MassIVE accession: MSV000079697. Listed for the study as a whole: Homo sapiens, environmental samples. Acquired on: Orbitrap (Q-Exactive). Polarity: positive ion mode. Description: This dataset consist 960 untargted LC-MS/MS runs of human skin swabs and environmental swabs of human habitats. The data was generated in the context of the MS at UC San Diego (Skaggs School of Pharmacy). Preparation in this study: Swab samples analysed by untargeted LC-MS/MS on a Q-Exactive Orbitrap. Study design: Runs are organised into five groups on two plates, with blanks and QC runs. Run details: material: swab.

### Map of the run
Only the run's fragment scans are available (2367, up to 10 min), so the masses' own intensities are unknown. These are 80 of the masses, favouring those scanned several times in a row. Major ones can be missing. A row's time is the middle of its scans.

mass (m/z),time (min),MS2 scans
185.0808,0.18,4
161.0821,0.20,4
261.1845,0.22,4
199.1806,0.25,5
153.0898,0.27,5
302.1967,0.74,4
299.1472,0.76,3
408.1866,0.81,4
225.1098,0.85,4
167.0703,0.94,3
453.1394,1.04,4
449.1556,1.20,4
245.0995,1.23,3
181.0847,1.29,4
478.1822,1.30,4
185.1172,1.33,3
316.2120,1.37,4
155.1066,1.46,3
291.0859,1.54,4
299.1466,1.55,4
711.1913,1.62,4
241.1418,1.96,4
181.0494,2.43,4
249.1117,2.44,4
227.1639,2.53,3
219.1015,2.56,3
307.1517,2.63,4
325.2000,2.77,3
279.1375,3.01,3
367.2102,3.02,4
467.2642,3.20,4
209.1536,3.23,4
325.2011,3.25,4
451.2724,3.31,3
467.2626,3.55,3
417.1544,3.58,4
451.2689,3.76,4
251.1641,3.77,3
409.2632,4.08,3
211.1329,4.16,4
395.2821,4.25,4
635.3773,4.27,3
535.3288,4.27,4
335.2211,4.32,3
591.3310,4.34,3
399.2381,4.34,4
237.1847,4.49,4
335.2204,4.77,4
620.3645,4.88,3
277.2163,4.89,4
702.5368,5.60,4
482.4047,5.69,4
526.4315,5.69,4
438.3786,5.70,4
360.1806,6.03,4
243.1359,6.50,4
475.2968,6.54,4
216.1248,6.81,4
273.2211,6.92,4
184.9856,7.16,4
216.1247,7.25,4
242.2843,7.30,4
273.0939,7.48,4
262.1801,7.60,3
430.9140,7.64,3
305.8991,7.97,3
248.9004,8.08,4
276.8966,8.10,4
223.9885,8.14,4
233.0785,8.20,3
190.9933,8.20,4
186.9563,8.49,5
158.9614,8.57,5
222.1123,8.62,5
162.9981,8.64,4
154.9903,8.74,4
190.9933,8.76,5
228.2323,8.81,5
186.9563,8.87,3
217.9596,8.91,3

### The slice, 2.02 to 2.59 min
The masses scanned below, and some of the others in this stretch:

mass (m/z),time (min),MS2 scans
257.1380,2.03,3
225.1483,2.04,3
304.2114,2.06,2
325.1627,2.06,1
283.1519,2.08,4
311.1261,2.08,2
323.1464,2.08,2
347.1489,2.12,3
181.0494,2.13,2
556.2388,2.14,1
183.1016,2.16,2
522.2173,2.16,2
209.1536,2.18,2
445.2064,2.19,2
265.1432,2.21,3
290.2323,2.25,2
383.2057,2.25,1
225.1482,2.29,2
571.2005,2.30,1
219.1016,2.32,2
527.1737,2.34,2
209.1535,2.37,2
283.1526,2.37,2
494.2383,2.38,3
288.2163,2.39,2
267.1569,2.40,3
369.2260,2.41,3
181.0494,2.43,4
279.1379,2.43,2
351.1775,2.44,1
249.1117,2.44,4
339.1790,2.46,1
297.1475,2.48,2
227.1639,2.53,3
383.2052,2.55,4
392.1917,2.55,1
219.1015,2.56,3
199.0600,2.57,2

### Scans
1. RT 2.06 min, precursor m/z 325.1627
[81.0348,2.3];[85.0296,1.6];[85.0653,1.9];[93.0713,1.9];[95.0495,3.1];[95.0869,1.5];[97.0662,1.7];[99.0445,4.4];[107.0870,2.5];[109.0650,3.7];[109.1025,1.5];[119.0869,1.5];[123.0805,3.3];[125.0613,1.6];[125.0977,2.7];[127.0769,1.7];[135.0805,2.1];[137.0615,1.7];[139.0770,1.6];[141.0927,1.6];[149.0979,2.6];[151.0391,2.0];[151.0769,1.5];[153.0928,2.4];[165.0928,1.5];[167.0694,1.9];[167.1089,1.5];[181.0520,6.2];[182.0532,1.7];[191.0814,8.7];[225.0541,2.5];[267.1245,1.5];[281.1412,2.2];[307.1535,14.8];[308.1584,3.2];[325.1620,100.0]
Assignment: Best ion formula, uncertain: C15H26NaO6+. A better scan would help confirm this.

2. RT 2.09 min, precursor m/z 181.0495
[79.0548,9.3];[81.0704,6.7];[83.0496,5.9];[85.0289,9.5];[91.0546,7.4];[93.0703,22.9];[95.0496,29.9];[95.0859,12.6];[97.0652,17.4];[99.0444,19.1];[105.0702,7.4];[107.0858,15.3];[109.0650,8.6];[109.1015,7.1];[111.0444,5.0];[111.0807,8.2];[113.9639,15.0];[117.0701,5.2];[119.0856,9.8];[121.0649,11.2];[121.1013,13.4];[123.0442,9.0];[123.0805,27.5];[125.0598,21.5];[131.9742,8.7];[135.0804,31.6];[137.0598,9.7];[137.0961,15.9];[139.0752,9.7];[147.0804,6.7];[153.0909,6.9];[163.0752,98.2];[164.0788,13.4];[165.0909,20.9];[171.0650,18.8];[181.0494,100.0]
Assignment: Composition C9H9O4+; not identified further. Much of the strong signal is not assigned to this ion.

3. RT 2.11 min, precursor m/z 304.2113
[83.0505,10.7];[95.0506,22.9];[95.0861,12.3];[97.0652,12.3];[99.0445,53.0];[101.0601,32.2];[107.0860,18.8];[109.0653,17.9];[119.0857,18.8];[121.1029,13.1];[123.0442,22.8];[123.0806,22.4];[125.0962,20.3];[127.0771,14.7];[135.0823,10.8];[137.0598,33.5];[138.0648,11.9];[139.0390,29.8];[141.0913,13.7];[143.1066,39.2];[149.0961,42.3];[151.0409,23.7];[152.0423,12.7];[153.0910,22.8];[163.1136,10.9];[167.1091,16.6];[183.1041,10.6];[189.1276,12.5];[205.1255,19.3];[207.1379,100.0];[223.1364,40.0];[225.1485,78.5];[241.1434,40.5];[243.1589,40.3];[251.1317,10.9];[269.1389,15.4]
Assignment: Likely formula C15H26O5 ([M+NH4]+, ion C15H30NO5+). A better scan would help confirm this.
Assigned peaks:
  95.0861 C7H11+
  97.0652 C6H9O+
  99.0445 C5H7O2+
  101.0601 C5H9O2+
  107.0860 C8H11+
  109.0653 C7H9O+
  119.0857 C9H11+
  123.0442 C7H7O2+
  137.0598 C8H9O2+
  139.0390 C7H7O3+
  141.0913 C8H13O2+
  143.1066 C8H15O2+
  189.1276 C13H17O+
  207.1379 C13H19O2+
  225.1485 C13H21O3+
  241.1434 C13H21O4+
  243.1589 C13H23O4+ (loss of C2H7NO)

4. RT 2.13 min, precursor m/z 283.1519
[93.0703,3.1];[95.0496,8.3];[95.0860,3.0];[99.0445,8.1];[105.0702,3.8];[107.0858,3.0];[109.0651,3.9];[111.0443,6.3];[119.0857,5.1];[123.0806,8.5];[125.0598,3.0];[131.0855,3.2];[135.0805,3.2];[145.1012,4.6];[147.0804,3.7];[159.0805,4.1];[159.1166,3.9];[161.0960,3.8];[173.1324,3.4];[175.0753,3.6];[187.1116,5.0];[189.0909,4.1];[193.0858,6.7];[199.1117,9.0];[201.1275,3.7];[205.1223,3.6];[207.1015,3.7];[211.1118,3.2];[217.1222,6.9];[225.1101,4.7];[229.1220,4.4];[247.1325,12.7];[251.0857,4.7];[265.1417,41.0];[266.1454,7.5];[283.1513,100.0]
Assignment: Best ion formula, uncertain: C13H24NaO5+. A better scan would help confirm this.
Assigned peaks:
  93.0703 C7H9+
  95.0496 C6H7O+
  95.0860 C7H11+
  99.0445 C5H7O2+
  105.0702 C8H9+
  107.0858 C8H11+
  109.0651 C7H9O+
  111.0443 C6H7O2+
  119.0857 C9H11+
  125.0598 C7H9O2+
  131.0855 C10H11+
  145.1012 C11H13+
  147.0804 C10H11O+
  159.0805 C11H11O+
  159.1166 C12H15+
  161.0960 C11H13O+
  187.1116 C13H15O+
  205.1223 C13H17O2+
  225.1101 C10H18NaO4+ (loss of C3H6O)
  265.1417 C13H22NaO4+ (loss of H2O)
  283.1513 C13H24NaO5+ (precursor)

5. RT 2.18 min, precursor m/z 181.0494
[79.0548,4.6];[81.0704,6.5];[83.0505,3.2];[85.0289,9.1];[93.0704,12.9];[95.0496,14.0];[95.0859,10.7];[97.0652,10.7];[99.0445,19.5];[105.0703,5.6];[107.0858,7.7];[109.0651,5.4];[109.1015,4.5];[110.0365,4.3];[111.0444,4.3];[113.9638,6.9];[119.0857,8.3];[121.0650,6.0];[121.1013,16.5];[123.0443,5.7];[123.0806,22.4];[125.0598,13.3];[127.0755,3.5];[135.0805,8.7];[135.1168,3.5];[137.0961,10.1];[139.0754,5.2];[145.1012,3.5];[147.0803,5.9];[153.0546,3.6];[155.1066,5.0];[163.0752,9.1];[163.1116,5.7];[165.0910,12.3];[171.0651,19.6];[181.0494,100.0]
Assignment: Composition C9H9O4+; not identified further.

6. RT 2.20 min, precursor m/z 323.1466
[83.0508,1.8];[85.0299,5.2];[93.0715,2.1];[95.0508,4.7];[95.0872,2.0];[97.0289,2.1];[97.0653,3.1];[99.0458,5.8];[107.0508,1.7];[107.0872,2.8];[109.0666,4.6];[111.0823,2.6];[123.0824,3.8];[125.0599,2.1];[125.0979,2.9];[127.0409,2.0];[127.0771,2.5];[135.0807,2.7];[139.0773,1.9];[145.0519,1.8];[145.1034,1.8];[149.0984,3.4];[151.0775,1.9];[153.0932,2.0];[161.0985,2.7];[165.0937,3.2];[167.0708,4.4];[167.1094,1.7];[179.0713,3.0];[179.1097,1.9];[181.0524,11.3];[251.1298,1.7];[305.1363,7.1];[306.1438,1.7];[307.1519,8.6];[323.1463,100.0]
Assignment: Composition C15H24NaO6+; not identified further. A better scan would help confirm this.

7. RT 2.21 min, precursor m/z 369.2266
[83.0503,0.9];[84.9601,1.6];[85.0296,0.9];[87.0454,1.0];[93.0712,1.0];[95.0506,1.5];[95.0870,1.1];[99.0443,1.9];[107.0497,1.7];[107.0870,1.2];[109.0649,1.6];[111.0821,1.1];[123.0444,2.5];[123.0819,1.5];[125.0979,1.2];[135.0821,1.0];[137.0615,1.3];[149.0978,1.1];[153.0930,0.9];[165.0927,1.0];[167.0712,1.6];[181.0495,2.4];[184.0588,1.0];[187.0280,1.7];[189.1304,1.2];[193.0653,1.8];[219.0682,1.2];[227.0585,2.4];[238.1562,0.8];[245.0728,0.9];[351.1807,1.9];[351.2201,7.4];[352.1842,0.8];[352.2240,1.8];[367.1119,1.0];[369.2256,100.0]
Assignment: Best ion formula, uncertain: C20H33O6+. A better scan would help confirm this.

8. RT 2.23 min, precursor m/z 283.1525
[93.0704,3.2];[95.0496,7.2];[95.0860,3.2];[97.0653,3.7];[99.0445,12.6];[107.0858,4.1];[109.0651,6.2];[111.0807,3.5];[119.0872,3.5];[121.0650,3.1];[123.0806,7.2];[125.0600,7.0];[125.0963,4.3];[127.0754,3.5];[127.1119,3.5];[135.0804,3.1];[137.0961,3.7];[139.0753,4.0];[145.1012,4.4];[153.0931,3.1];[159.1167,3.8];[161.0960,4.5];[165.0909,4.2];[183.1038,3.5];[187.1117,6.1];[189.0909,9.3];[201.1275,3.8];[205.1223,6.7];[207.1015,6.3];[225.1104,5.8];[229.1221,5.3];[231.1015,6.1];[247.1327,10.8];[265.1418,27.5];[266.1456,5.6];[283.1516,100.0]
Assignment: Neutral losses: H2O to 265.1418, 2 H2O to 247.1327, 3 H2O to 229.1221. Fragments with one fitting formula: 159.1167 C12H15+, 145.1012 C11H13+, 137.0961 C9H13O+, 127.1119 C8H15O+, 127.0754 C7H11O2+, 125.0600 C7H9O2+, 121.0650 C8H9O+, 111.0807 C7H11O+, 109.0651 C7H9O+, 107.0858 C8H11+, 99.0445 C5H7O2+, 97.0653 C6H9O+, 95.0860 C7H11+, 93.0704 C7H9+.

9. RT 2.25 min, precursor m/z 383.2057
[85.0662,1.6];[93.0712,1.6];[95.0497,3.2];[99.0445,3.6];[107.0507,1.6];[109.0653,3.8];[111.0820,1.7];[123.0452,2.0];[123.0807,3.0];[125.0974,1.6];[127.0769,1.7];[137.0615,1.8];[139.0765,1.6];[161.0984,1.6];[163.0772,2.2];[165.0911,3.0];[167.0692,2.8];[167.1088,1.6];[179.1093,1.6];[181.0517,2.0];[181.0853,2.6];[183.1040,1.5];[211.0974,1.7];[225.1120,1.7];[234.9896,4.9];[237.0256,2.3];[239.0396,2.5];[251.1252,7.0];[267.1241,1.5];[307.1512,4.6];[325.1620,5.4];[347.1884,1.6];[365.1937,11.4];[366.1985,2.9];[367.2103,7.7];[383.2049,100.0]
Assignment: Best ion formula, uncertain: C18H32NaO7+. A better scan would help confirm this.

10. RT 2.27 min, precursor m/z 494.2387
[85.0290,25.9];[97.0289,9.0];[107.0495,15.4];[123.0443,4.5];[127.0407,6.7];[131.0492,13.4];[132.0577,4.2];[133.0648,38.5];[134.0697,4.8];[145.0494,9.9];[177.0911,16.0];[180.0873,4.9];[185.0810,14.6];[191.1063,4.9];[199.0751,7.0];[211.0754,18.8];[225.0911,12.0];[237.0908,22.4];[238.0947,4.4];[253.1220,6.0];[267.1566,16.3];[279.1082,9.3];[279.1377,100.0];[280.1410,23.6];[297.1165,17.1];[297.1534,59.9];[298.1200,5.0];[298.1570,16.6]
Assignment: Likely formula C25H32O9 ([M+NH4]+, ion C25H36NO9+).
Assigned peaks:
  85.0290 C4H5O2+
  97.0289 C5H5O2+
  107.0495 C7H7O+
  123.0443 C7H7O2+
  131.0492 C9H7O+
  133.0648 C9H9O+
  145.0494 C6H9O4+
  177.0911 C11H13O2+
  180.0873 C6H14NO5+
  185.0810 C9H13O4+
  191.1063 C12H15O2+
  199.0751 C13H11O2+
  211.0754 C14H11O2+
  225.0911 C15H13O2+
  237.0908 C16H13O2+
  253.1220 C17H17O2+
  279.1082 C11H19O8+
  297.1534 C12H25O8+

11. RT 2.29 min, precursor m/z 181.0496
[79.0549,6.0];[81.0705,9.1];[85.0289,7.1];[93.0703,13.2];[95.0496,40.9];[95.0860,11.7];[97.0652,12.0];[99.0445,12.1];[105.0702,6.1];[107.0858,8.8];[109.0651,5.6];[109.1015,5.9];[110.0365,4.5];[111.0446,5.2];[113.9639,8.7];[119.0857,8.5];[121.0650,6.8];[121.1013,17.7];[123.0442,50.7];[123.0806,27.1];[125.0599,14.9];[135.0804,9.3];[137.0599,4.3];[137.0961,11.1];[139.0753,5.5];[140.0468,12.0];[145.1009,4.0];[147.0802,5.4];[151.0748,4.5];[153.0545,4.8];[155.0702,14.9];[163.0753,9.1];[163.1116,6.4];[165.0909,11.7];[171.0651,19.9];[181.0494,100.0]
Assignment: Likely Syringic acid, COc1cc(C(=O)O)cc(OC)c1O or a close isomer (C9H10O5, [M+H-H2O]+).
Assigned peaks:
  79.0549 C6H7+
  81.0705 C6H9+ (loss of C3O4)
  85.0289 C4H5O2+ (loss of C5H4O2)
  93.0703 C7H9+ (loss of C2O4)
  95.0496 C6H7O+ (loss of C3H2O3)
  97.0652 C6H9O+ (loss of C3O3)
  99.0445 C5H7O2+ (loss of C4H2O2)
  109.0651 C7H9O+ (loss of C2O3)
  111.0446 C6H7O2+ (loss of C3H2O2)
  123.0442 C7H7O2+ (loss of C2H2O2)
  125.0599 C7H9O2+ (loss of C2O2)
  137.0599 C8H9O2+ (loss of CO2)
  140.0468 C7H8O3+•
  153.0545 C8H9O3+ (loss of CO)
  181.0494 C9H9O4+ (precursor)
Chance of each structure for C9H10O5 [M+H-H2O]+:
  0.37 Syringic acid, COc1cc(C(=O)O)cc(OC)c1O
  0.04 3-Hydroxy-4,5-dimethoxybenzoic acid, COc1cc(C(=O)O)cc(O)c1OC
  0.59 none of these

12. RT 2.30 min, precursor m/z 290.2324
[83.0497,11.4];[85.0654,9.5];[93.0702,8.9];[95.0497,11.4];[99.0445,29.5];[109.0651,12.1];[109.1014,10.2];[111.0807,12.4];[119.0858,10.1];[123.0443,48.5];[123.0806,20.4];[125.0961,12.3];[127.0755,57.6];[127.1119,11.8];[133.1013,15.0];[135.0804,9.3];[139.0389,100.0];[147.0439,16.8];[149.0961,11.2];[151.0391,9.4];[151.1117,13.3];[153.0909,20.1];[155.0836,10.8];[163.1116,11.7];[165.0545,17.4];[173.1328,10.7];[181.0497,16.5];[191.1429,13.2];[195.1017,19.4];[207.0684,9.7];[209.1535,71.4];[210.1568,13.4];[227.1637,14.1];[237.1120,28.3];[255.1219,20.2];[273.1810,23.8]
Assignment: Best ion formula, uncertain: C15H32NO4+. A better scan would help confirm this.
Assigned peaks:
  83.0497 C5H7O+
  85.0654 C5H9O+
  93.0702 C7H9+
  95.0497 C6H7O+
  99.0445 C5H7O2+
  109.0651 C7H9O+
  109.1014 C8H13+
  111.0807 C7H11O+
  119.0858 C9H11+
  123.0443 C7H7O2+
  127.0755 C7H11O2+
  127.1119 C8H15O+
  151.1117 C10H15O+
  173.1328 C13H17+
  191.1429 C13H19O+
  209.1535 C13H21O2+
  227.1637 C13H23O3+

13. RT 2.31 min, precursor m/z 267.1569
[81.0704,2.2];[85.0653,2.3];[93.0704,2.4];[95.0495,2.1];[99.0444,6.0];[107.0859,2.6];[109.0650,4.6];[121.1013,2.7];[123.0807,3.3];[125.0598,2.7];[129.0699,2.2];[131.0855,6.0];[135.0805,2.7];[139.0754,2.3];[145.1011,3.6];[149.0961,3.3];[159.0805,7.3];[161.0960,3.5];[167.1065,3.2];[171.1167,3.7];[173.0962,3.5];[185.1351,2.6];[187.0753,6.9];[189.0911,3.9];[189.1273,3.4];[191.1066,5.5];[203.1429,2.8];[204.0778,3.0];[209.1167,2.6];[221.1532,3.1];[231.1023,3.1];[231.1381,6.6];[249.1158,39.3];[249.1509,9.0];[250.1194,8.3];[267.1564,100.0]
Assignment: Best ion formula, uncertain: C13H24NaO4+. The call may need more than this one scan.

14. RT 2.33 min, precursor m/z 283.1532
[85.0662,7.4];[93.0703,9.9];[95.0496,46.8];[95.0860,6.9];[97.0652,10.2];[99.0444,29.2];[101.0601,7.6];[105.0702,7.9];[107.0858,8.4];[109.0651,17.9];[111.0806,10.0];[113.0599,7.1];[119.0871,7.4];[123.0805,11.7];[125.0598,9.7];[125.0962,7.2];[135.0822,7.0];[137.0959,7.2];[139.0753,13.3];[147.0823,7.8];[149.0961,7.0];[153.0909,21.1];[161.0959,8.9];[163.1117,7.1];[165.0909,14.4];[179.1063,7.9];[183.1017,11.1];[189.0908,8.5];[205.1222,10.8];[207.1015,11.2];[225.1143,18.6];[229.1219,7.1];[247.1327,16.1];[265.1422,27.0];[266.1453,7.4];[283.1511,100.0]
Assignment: Neutral losses: H2O to 265.1422, 2 H2O to 247.1327, 3 H2O to 229.1219, C6H10O4 to 137.0959. Fragments with one fitting formula: 163.1117 C11H15O+, 137.0959 C9H13O+, 125.0598 C7H9O2+, 113.0599 C6H9O2+, 111.0806 C7H11O+, 109.0651 C7H9O+, 107.0858 C8H11+, 105.0702 C8H9+, 101.0601 C5H9O2+, 99.0444 C5H7O2+, 97.0652 C6H9O+, 95.0860 C7H11+, 95.0496 C6H7O+, 93.0703 C7H9+.

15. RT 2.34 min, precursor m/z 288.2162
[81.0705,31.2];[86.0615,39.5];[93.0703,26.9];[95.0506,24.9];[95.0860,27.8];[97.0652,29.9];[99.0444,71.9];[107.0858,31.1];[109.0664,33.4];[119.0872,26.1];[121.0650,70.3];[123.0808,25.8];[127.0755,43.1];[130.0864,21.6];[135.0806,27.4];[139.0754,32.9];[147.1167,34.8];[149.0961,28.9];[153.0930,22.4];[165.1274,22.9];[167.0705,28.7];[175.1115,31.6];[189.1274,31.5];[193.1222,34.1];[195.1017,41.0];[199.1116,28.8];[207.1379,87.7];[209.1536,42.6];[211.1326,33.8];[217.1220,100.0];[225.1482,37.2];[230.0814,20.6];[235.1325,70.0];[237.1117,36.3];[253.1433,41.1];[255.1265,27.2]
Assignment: Composition C15H30NO4+; not identified further. A better scan would help confirm this.
Assigned peaks:
  81.0705 C6H9+
  93.0703 C7H9+
  95.0860 C7H11+
  97.0652 C6H9O+
  99.0444 C5H7O2+
  107.0858 C8H11+
  121.0650 C8H9O+
  127.0755 C7H11O2+
  130.0864 C6H12NO2+
  139.0754 C8H11O2+
  147.1167 C11H15+
  175.1115 C12H15O+
  189.1274 C13H17O+
  193.1222 C12H17O2+
  207.1379 C13H19O2+
  209.1536 C13H21O2+
  211.1326 C12H19O3+
  225.1482 C13H21O3+

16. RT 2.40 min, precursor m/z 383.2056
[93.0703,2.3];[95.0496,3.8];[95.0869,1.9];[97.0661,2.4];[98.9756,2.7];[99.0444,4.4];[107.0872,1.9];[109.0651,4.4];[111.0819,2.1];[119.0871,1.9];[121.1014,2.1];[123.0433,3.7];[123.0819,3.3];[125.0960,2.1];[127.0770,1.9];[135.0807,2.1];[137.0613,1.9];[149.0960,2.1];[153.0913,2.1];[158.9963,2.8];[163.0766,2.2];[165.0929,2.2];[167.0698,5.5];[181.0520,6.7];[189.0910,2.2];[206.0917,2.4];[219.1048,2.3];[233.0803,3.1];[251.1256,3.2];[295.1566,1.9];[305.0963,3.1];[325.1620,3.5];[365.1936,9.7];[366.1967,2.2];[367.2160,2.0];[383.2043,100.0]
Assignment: Best ion formula, uncertain: C20H31O7+.

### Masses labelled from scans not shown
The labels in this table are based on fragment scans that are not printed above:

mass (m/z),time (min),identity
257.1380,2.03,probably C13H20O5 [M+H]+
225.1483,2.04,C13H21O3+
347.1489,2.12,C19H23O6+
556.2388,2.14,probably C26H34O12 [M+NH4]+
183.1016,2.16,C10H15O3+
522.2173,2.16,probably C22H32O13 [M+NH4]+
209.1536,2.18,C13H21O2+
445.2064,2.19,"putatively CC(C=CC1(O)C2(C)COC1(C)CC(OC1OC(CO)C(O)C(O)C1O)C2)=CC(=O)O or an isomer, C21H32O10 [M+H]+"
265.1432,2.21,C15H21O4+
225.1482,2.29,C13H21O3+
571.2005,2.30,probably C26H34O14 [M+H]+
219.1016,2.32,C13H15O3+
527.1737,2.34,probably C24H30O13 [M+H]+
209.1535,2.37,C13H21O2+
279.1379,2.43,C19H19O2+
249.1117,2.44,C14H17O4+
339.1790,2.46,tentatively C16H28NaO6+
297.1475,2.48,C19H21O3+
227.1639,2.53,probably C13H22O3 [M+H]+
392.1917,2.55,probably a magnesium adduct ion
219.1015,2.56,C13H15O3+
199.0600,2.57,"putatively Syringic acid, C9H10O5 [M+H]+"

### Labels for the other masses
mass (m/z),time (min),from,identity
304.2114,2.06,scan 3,probably C15H26O5 [M+NH4]+
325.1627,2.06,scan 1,tentatively C15H26NaO6+
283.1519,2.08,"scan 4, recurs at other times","tentatively C13H24NaO5+ (perhaps background, or a peak's tail)"
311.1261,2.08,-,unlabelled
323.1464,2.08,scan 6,probably C15H24NaO6+
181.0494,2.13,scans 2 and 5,probably C9H9O4+ (the spectrum may be mixed)
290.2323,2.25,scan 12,tentatively C15H32NO4+
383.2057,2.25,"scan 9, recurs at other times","tentatively C18H32NaO7+ (perhaps background, or a peak's tail)"
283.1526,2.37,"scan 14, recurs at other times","unlabelled (perhaps background, or a peak's tail)"
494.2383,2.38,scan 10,probably C25H32O9 [M+NH4]+
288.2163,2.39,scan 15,probably C15H30NO4+
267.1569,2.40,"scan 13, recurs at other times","tentatively C13H24NaO4+ (perhaps background, or a peak's tail)"
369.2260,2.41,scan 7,tentatively C20H33O6+
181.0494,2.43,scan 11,"likely Syringic acid or an isomer, C9H10O5 [M+H-H2O]+"
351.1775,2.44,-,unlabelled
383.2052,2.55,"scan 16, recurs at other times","tentatively C20H31O7+ (perhaps background, or a peak's tail)"